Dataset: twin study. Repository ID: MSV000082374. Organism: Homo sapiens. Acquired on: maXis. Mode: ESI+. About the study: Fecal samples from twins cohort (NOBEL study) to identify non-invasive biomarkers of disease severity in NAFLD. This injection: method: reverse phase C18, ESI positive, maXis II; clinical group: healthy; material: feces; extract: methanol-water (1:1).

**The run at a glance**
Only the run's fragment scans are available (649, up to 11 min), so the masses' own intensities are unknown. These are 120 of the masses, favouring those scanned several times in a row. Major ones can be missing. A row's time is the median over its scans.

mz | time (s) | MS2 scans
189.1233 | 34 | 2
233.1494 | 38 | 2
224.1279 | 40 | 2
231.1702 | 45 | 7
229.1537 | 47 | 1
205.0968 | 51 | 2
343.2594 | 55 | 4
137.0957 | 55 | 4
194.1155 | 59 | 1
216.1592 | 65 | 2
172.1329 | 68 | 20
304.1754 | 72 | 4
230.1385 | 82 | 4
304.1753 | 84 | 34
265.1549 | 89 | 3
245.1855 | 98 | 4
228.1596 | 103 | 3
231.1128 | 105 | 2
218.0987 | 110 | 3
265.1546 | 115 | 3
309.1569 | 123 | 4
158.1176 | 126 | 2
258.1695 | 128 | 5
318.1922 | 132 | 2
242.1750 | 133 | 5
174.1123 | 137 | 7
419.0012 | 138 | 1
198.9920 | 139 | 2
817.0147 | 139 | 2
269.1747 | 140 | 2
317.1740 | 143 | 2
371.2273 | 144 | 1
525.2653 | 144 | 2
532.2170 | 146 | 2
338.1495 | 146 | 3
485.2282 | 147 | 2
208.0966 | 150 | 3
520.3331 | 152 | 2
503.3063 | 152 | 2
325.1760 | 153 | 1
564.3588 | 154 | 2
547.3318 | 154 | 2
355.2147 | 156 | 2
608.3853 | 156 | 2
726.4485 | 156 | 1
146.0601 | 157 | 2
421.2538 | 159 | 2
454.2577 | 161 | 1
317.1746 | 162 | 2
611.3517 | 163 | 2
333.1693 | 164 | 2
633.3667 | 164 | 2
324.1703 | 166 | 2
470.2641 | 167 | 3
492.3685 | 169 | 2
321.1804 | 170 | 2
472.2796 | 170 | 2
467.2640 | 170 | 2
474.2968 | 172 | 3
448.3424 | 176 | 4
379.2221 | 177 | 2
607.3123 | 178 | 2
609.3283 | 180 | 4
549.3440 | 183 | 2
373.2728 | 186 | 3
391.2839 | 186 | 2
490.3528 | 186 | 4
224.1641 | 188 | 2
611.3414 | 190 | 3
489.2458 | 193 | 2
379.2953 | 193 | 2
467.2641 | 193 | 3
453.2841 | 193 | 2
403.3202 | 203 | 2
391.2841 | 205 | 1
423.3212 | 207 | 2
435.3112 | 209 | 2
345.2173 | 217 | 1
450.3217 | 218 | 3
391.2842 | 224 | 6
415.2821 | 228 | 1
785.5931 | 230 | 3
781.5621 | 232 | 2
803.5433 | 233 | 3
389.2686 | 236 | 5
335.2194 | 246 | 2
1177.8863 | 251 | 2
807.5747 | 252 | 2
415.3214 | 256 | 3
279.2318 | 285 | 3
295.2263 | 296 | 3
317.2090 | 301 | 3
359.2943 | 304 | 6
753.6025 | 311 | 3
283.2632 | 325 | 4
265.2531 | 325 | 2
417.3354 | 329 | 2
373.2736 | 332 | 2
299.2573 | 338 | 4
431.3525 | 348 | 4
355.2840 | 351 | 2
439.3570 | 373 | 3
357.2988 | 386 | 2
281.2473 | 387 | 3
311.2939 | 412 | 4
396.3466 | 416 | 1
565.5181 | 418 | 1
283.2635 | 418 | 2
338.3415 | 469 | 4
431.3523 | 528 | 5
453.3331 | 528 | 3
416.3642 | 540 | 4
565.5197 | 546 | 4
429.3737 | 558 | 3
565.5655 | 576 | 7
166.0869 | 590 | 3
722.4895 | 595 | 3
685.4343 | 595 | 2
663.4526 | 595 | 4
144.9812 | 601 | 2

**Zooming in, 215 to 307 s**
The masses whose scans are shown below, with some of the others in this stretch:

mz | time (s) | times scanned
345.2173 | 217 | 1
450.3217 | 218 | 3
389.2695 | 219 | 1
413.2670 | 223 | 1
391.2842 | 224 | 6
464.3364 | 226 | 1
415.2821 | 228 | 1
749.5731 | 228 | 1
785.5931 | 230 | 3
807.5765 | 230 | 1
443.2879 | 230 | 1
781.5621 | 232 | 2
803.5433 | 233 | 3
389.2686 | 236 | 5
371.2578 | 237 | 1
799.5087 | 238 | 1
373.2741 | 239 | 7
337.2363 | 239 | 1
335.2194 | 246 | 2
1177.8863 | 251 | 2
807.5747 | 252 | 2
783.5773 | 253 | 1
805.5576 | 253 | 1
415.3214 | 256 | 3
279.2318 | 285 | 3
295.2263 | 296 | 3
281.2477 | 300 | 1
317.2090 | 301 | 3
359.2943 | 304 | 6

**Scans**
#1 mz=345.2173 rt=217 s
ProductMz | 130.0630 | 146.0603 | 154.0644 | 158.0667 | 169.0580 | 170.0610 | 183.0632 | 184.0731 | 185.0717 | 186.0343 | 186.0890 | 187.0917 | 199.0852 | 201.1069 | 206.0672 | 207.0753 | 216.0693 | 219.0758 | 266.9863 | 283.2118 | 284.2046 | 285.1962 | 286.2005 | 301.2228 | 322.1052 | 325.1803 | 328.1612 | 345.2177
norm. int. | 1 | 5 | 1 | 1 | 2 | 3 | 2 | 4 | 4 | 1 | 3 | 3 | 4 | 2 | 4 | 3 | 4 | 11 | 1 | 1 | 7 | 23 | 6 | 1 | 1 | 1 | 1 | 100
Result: Ion formula probably C20H29N2O3+. Estimated probability 0.54.
Annotated peaks: m/z 146.0603 C9H8NO+ (loss of C11H21NO2) | m/z 154.0644 C11H8N+ (loss of C9H21NO3) | m/z 185.0717 C11H9N2O+ (loss of C9H20O2) | m/z 199.0852 C12H11N2O+ (loss of C8H18O2) | m/z 206.0672 C10H10N2O3+• | m/z 207.0753 C10H11N2O3+ (loss of C10H18) | m/z 219.0758 C11H11N2O3+ (loss of C9H18) | m/z 285.1962 C18H25N2O+ (loss of C2H4O2) | m/z 345.2177 precursor

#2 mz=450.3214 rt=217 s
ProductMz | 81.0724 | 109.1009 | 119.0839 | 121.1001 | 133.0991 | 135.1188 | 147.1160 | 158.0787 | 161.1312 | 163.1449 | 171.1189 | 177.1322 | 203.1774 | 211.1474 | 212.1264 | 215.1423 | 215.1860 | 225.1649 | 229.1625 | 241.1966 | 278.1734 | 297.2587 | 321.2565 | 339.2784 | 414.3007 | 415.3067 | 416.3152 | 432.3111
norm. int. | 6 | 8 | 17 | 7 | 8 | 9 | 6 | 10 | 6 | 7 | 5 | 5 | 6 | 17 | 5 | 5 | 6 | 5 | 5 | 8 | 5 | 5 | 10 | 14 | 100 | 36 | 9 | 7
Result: Ion formula C26H44NO5+; adduct and structure open. Estimated probability 1.00.
Annotated peaks: m/z 109.1009 C8H13+ | m/z 121.1001 C9H13+ | m/z 147.1160 C11H15+ | m/z 161.1312 C12H17+ | m/z 211.1474 C16H19+ | m/z 215.1423 C15H19O+ | m/z 278.1734 C16H24NO3+ (loss of C10H20O2) | m/z 297.2587 C22H33+ (loss of C4H11NO5) | m/z 321.2565 C24H33+ | m/z 414.3007 C26H40NO3+ (loss of 2 H2O) | m/z 432.3111 C26H42NO4+ (loss of H2O)
Structure candidates for C26H43NO5 [M+H]+, most likely first: glycodeoxycholic acid, CC(CCC(=O)NCC(=O)O)C1CCC2C3CCC4CC(O)CCC4(C)C3CC(O)C12C 0.38 | CC(CCC(=O)O)C1CCC2C3C(O)CC4CC(O)CC(C(=O)CN)C4(C)C3CCC12C 0.04 | Glycohyodeoxycholic acid, CC(CCC(=O)NCC(=O)O)C1CCC2C3CC(O)C4CC(O)CCC4(C)C3CCC12C 0.03 | not listed 0.55

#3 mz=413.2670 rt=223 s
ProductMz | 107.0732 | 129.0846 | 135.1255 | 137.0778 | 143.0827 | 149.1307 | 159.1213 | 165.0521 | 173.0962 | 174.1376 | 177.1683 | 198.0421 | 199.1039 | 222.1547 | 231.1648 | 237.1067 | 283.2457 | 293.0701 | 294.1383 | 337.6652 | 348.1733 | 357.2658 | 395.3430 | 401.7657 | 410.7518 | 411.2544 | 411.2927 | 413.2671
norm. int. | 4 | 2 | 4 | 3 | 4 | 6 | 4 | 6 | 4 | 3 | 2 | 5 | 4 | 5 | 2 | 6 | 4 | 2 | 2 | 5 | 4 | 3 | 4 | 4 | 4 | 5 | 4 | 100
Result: Ion formula probably C24H38NaO4+. A better scan would help confirm this.

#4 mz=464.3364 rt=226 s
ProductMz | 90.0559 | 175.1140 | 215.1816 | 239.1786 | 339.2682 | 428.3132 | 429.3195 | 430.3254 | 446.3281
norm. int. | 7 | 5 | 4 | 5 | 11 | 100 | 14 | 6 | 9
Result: Ion formula C27H46NO5+; adduct and structure open. A better scan would help confirm this. Estimated probability 0.96.
Annotated peaks: m/z 239.1786 C18H23+ | m/z 339.2682 C24H35O+ | m/z 428.3132 C27H42NO3+ (loss of 2 H2O) | m/z 446.3281 C27H44NO4+ (loss of H2O)

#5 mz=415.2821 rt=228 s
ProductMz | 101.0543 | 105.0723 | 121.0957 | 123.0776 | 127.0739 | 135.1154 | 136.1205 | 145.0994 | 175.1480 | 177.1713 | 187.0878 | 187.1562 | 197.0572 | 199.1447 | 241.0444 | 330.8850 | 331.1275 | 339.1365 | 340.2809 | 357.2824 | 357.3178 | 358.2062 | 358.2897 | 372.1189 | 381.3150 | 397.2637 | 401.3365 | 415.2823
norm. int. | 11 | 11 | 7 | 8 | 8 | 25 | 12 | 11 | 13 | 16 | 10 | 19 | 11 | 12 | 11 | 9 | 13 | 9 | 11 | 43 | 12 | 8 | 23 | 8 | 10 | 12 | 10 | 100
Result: Ion formula probably C24H40NaO4+.

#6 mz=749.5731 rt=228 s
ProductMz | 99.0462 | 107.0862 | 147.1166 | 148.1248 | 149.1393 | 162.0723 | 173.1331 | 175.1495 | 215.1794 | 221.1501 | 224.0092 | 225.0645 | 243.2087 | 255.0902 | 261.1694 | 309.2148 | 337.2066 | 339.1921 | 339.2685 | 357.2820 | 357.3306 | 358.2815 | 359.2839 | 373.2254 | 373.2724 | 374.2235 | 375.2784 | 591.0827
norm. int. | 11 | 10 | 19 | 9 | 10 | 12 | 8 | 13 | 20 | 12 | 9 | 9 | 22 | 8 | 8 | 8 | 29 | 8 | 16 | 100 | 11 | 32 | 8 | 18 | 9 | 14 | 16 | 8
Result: Ion formula probably C48H77O6+. A better scan would help confirm this.

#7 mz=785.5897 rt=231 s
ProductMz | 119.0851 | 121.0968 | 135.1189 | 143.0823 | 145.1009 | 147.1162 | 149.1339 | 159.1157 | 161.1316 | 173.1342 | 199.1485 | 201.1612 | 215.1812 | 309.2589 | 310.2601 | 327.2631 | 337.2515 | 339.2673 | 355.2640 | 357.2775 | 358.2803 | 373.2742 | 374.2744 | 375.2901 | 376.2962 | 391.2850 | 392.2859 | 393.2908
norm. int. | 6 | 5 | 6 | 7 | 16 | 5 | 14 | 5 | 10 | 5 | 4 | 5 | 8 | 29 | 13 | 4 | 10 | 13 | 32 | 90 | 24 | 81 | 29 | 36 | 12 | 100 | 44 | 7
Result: Ion formula probably C48H81O8+. Estimated probability 0.58.
Annotated peaks: m/z 119.0851 C9H11+ | m/z 145.1009 C11H13+ | m/z 147.1162 C11H15+ | m/z 159.1157 C12H15+ | m/z 161.1316 C12H17+ | m/z 199.1485 C15H19+ | m/z 337.2515 C24H33O+ | m/z 339.2673 C24H35O+ | m/z 355.2640 C24H35O2+ | m/z 357.2775 C24H37O2+ | m/z 373.2742 C24H37O3+ | m/z 375.2901 C24H39O3+ | m/z 391.2850 C24H39O4+

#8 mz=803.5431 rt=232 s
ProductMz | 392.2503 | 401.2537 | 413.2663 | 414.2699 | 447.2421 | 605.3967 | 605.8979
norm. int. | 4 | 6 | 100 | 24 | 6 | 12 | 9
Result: Ion formula C48H76NaO8+; adduct and structure open. A better scan would help confirm this. Estimated probability 0.92.
Annotated peaks: m/z 401.2537 C21H37O7+

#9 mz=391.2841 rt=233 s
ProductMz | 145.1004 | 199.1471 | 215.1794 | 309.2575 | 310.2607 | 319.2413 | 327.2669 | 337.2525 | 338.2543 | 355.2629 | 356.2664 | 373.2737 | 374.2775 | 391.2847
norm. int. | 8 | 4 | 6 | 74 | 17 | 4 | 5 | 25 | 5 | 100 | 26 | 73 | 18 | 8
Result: Putatively 12-Ketolithocholic acid (C24H38O4, [M+H]+): CC(CCC(=O)O)C1CCC2C3CCC4CC(O)CCC4(C)C3CC(=O)C12C.
Annotated peaks: m/z 145.1004 C11H13+ | m/z 199.1471 C15H19+ (loss of C9H20O4) | m/z 215.1794 C16H23+ (loss of C8H16O4) | m/z 309.2575 C23H33+ | m/z 319.2413 C24H31+ | m/z 327.2669 C23H35O+ (loss of CH2O2 + H2O) | m/z 337.2525 C24H33O+ (loss of 3 H2O) | m/z 355.2629 C24H35O2+ (loss of 2 H2O) | m/z 373.2737 C24H37O3+ (loss of H2O) | m/z 391.2847 precursor

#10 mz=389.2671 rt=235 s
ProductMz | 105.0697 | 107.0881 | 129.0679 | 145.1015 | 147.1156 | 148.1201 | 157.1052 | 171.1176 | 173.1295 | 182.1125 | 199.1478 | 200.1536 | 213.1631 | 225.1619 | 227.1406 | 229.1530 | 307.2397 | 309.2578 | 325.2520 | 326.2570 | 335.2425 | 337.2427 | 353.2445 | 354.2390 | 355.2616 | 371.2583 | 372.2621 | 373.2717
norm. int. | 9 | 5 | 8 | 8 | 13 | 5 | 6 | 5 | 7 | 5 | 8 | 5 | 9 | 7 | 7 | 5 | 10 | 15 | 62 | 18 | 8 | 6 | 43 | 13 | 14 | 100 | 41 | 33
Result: [M+H]+ of C24H36O4; a weak lead is 3,12-Diketocholanic acid, CC(CCC(=O)O)C1CCC2C3CCC4CC(=O)CCC4(C)C3CC(=O)C12C or something close to it. Estimated probability 0.50.
Annotated peaks: m/z 105.0697 C8H9+ | m/z 145.1015 C11H13+ | m/z 147.1156 C11H15+ | m/z 199.1478 C15H19+ (loss of C9H18O4) | m/z 213.1631 C16H21+ (loss of C8H16O4) | m/z 307.2397 C23H31+ | m/z 309.2578 C23H33+ (loss of CH4O4) | m/z 325.2520 C23H33O+ (loss of CH2O2 + H2O) | m/z 371.2583 C24H35O3+ (loss of H2O)
Structure candidates for C24H36O4 [M+H]+, most likely first: 3,12-Diketocholanic acid, CC(CCC(=O)O)C1CCC2C3CCC4CC(=O)CCC4(C)C3CC(=O)C12C 0.32 | 7,12-Dioxo-5beta-cholan-24-oic acid, CC(CCC(=O)O)C1CCC2C3C(=O)CC4CCCCC4(C)C3CC(=O)C12C 0.05 | not listed 0.63

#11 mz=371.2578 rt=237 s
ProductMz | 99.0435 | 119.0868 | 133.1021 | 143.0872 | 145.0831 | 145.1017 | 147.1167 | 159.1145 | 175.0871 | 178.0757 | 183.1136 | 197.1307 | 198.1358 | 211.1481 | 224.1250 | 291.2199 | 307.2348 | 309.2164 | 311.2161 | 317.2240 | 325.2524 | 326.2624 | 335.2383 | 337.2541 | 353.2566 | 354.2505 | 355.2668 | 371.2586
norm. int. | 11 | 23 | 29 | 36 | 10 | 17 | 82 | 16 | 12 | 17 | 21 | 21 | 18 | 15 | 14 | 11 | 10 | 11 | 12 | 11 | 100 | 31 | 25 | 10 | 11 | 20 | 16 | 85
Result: Elutes with scan 10, and the two masses fit one molecule, C24H36O4, as [M+H]+ there and [M+H-H2O]+ here. That would make the ion C24H35O3+.

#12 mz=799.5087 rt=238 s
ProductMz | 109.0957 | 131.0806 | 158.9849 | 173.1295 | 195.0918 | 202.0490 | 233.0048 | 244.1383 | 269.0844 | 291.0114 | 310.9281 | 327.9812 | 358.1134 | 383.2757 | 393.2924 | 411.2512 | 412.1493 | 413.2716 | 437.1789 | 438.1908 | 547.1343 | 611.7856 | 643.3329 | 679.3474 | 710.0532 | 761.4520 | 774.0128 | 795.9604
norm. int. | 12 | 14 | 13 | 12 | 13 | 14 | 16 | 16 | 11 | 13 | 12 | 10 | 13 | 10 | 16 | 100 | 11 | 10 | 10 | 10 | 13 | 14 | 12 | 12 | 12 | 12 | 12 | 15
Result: Appears at about the same time as scan 10, and the two masses fit one molecule, C24H36O4, as [M+H]+ there and [2M+Na]+ here. That would make the ion C48H72NaO8+.

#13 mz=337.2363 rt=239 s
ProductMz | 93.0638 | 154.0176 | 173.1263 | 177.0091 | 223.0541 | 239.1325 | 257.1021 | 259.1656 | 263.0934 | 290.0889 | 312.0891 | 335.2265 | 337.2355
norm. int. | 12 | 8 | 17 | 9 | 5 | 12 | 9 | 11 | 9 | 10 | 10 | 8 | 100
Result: Ion formula probably C20H33O4+. A better scan would help confirm this.

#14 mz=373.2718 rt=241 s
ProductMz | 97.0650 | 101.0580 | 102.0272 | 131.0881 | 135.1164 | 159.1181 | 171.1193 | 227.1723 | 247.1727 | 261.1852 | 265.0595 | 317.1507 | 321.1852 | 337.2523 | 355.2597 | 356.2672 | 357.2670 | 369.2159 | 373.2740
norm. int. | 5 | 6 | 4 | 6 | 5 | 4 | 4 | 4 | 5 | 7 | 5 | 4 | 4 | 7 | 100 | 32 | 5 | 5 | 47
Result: Ion formula C24H37O3+; adduct and structure open. A better scan would help confirm this.

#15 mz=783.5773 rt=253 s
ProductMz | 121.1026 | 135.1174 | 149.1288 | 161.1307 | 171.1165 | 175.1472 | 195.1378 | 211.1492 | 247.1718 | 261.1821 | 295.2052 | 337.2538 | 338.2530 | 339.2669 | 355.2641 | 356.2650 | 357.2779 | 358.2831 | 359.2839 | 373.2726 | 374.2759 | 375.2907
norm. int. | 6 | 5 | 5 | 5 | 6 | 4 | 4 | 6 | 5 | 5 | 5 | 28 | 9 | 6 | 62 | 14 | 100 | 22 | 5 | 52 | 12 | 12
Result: [M+H]+ of C48H78O8; a weak lead is CC(CCC(=O)O)C1CCC2C3C(O)CC4CC(OC(=O)CCC(C)C5CCC6C7C(O)CC8CC(O)CCC8(C)C7CC(O)C56C)CCC4(C)C3CCC12C or something close to it. Estimated probability 0.51.
Annotated peaks: m/z 135.1174 C10H15+ | m/z 171.1165 C13H15+ | m/z 175.1472 C13H19+ | m/z 195.1378 C12H19O2+ | m/z 295.2052 C21H27O+ | m/z 337.2538 C24H33O+ | m/z 339.2669 C24H35O+ | m/z 355.2641 C24H35O2+ | m/z 357.2779 C24H37O2+ | m/z 373.2726 C24H37O3+ | m/z 375.2907 C24H39O3+
Structure candidates for C48H78O8 [M+H]+, most likely first: CC(CCC(=O)O)C1CCC2C3C(O)CC4CC(OC(=O)CCC(C)C5CCC6C7C(O)CC8CC(O)CCC8(C)C7CC(O)C56C)CCC4(C)C3CCC12C 0.38 | CC(CCC(=O)OC1CCC2(C)C(C1)CC(O)C1C2CC(O)C2(C)C(C(C)CCC(=O)O)CCC12)C1CCC2C3CCC4CC(O)CCC4(C)C3CC(O)C12C 0.10 | CC(CCC(=O)OC1CCC2(C)C(C1)CC(O)C1C2CC(O)C2(C)C(C(C)CCC(=O)O)CCC12)C1CCC2C3C(O)CC4CC(O)CCC4(C)C3CCC12C 0.07 | not listed 0.45

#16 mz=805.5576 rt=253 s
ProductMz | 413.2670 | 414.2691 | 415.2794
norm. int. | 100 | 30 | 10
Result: Elutes with scan 15, and together they fit one molecule, C48H78O8, as [M+H]+ there and [M+Na]+ here. [M+Na]+ of C48H78O8; a weak lead is CC(CCC(=O)O)C1CCC2C3C(O)CC4CC(OC(=O)CCC(C)C5CCC6C7C(O)CC8CC(O)CCC8(C)C7CC(O)C56C)CCC4(C)C3CCC12C or something close to it. This ion alone may not settle the call. Estimated probability 0.51.
Annotated peaks: m/z 415.2794 C24H40NaO4+

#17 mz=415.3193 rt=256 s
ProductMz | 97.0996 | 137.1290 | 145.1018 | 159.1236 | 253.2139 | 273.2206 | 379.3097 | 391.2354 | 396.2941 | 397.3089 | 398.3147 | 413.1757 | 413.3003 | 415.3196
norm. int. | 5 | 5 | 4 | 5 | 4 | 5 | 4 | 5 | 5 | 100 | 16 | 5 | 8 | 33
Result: Ion C27H43O3+, likely [M+H]+ of C27H42O3; structure open. Estimated probability 0.85. Class: Steroids and steroid derivatives.
Annotated peaks: m/z 145.1018 C11H13+ | m/z 273.2206 C19H29O+ (loss of C8H14O2) | m/z 397.3089 C27H41O2+ (loss of H2O) | m/z 415.3196 precursor
Structure candidates for C27H42O3 [M+H]+, most likely first: delta7-Dafachronic acid, CC(CCCC(C)C1CCC2C3=CCC4CC(=O)CCC4(C)C3CCC21C)C(=O)O 0.47 | not listed 0.53

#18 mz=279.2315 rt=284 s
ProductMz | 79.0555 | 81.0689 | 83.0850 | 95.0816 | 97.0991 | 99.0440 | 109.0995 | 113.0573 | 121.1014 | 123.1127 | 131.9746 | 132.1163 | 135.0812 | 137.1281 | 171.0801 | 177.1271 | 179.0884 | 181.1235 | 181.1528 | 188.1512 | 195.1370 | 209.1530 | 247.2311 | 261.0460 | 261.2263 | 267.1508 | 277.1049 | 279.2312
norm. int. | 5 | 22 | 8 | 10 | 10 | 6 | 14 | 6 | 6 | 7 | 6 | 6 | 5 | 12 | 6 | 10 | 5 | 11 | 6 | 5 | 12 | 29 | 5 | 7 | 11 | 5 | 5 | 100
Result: Ion formula C18H31O2+; adduct and structure open.

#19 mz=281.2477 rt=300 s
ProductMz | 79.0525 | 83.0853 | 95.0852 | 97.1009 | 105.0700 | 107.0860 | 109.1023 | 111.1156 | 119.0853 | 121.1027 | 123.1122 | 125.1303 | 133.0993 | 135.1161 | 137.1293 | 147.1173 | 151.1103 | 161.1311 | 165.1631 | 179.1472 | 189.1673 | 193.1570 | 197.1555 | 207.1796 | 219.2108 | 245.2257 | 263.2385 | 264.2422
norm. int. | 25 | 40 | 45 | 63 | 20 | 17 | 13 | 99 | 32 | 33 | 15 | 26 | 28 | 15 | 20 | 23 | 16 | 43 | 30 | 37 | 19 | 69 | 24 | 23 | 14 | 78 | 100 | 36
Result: Ion formula C18H33O2+; adduct and structure open. A better scan would help confirm this.

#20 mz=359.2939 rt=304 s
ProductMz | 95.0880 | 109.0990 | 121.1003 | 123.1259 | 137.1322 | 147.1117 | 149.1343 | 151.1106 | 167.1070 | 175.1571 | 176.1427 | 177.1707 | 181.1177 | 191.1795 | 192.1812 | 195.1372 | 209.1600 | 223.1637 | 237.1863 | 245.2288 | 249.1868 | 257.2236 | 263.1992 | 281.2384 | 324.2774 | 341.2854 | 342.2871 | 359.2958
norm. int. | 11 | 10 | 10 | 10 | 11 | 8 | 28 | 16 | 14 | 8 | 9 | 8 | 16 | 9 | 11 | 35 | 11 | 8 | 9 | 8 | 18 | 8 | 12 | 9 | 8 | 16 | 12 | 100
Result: [M+H-H2O]+ of C24H40O3; a weak lead is Lithocholic acid, CC(CCC(=O)O)C1CCC2C3CCC4CC(O)CCC4(C)C3CCC12C or something close to it.

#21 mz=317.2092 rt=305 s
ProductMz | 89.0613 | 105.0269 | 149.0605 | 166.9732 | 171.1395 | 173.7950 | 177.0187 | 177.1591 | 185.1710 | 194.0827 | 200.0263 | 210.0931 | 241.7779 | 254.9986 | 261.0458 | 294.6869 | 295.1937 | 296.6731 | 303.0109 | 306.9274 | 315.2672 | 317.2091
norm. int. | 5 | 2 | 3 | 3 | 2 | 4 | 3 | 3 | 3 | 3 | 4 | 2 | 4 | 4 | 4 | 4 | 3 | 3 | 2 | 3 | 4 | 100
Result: Ion formula probably C18H30NaO3+. This ion alone may not settle the call.

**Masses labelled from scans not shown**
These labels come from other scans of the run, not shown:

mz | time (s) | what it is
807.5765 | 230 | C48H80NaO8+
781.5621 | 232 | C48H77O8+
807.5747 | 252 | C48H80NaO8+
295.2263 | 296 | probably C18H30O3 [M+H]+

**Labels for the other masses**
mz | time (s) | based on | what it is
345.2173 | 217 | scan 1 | tentatively C20H29N2O3+
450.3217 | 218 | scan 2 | C26H44NO5+
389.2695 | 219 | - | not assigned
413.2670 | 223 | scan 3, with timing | probably [M+Na]+ of the molecule that gives 391.2842 (putatively 12-Ketolithocholic acid)
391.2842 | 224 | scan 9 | putatively 12-Ketolithocholic acid, C24H38O4 [M+H]+
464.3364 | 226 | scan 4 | probably C27H46NO5+
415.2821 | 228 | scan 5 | tentatively C24H40NaO4+
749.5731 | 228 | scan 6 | tentatively C48H77O6+
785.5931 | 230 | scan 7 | tentatively C48H81O8+
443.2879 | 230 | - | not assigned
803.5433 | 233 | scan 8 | probably C48H76NaO8+
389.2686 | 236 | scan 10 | tentatively 3,12-Diketocholanic acid or an isomer, C24H36O4 [M+H]+
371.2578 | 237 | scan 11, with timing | probably [M+H-H2O]+ of the molecule that gives 389.2686 (tentatively 3,12-Diketocholanic acid or an isomer)
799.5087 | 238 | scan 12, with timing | probably [2M+Na]+ of the molecule that gives 389.2686 (tentatively 3,12-Diketocholanic acid or an isomer)
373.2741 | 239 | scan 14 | probably C24H37O3+
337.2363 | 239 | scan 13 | tentatively C20H33O4+
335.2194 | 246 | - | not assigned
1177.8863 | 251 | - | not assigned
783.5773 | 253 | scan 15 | tentatively CC(CCC(=O)O)C1CCC2C3C(O)CC4CC(OC(=O)CCC(C)C5CCC6C7C(O)CC8CC(O)CCC8(C)C7CC(O)C56C)CCC4(C)C3CCC12C or an isomer, C48H78O8 [M+H]+
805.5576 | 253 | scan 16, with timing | probably [M+Na]+ of the molecule that gives 783.5773 (C48H78O8)
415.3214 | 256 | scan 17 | probably C27H42O3 [M+H]+
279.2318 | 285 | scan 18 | probably C18H31O2+
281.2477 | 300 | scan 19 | probably C18H33O2+
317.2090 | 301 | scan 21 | tentatively C18H30NaO3+
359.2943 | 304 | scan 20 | tentatively Lithocholic acid or an isomer, C24H40O3 [M+H-H2O]+

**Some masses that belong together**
- At 224 s, 2 masses probably come from one molecule, putatively 12-Ketolithocholic acid (C24H38O4): 391.2842 [M+H]+ and 413.2670 [M+Na]+.
- At 236 s, 3 masses probably come from one molecule, tentatively 3,12-Diketocholanic acid or an isomer (C24H36O4): 389.2686 [M+H]+, 371.2578 [M+H-H2O]+ and 799.5087 [2M+Na]+.
- At 253 s, 2 masses probably come from one molecule, tentatively CC(CCC(=O)O)C1CCC2C3C(O)CC4CC(OC(=O)CCC(C)C5CCC6C7C(O)CC8CC(O)CCC8(C)C7CC(O)C56C)CCC4(C)C3CCC12C or an isomer (C48H78O8): 783.5773 [M+H]+ and 805.5576 [M+Na]+.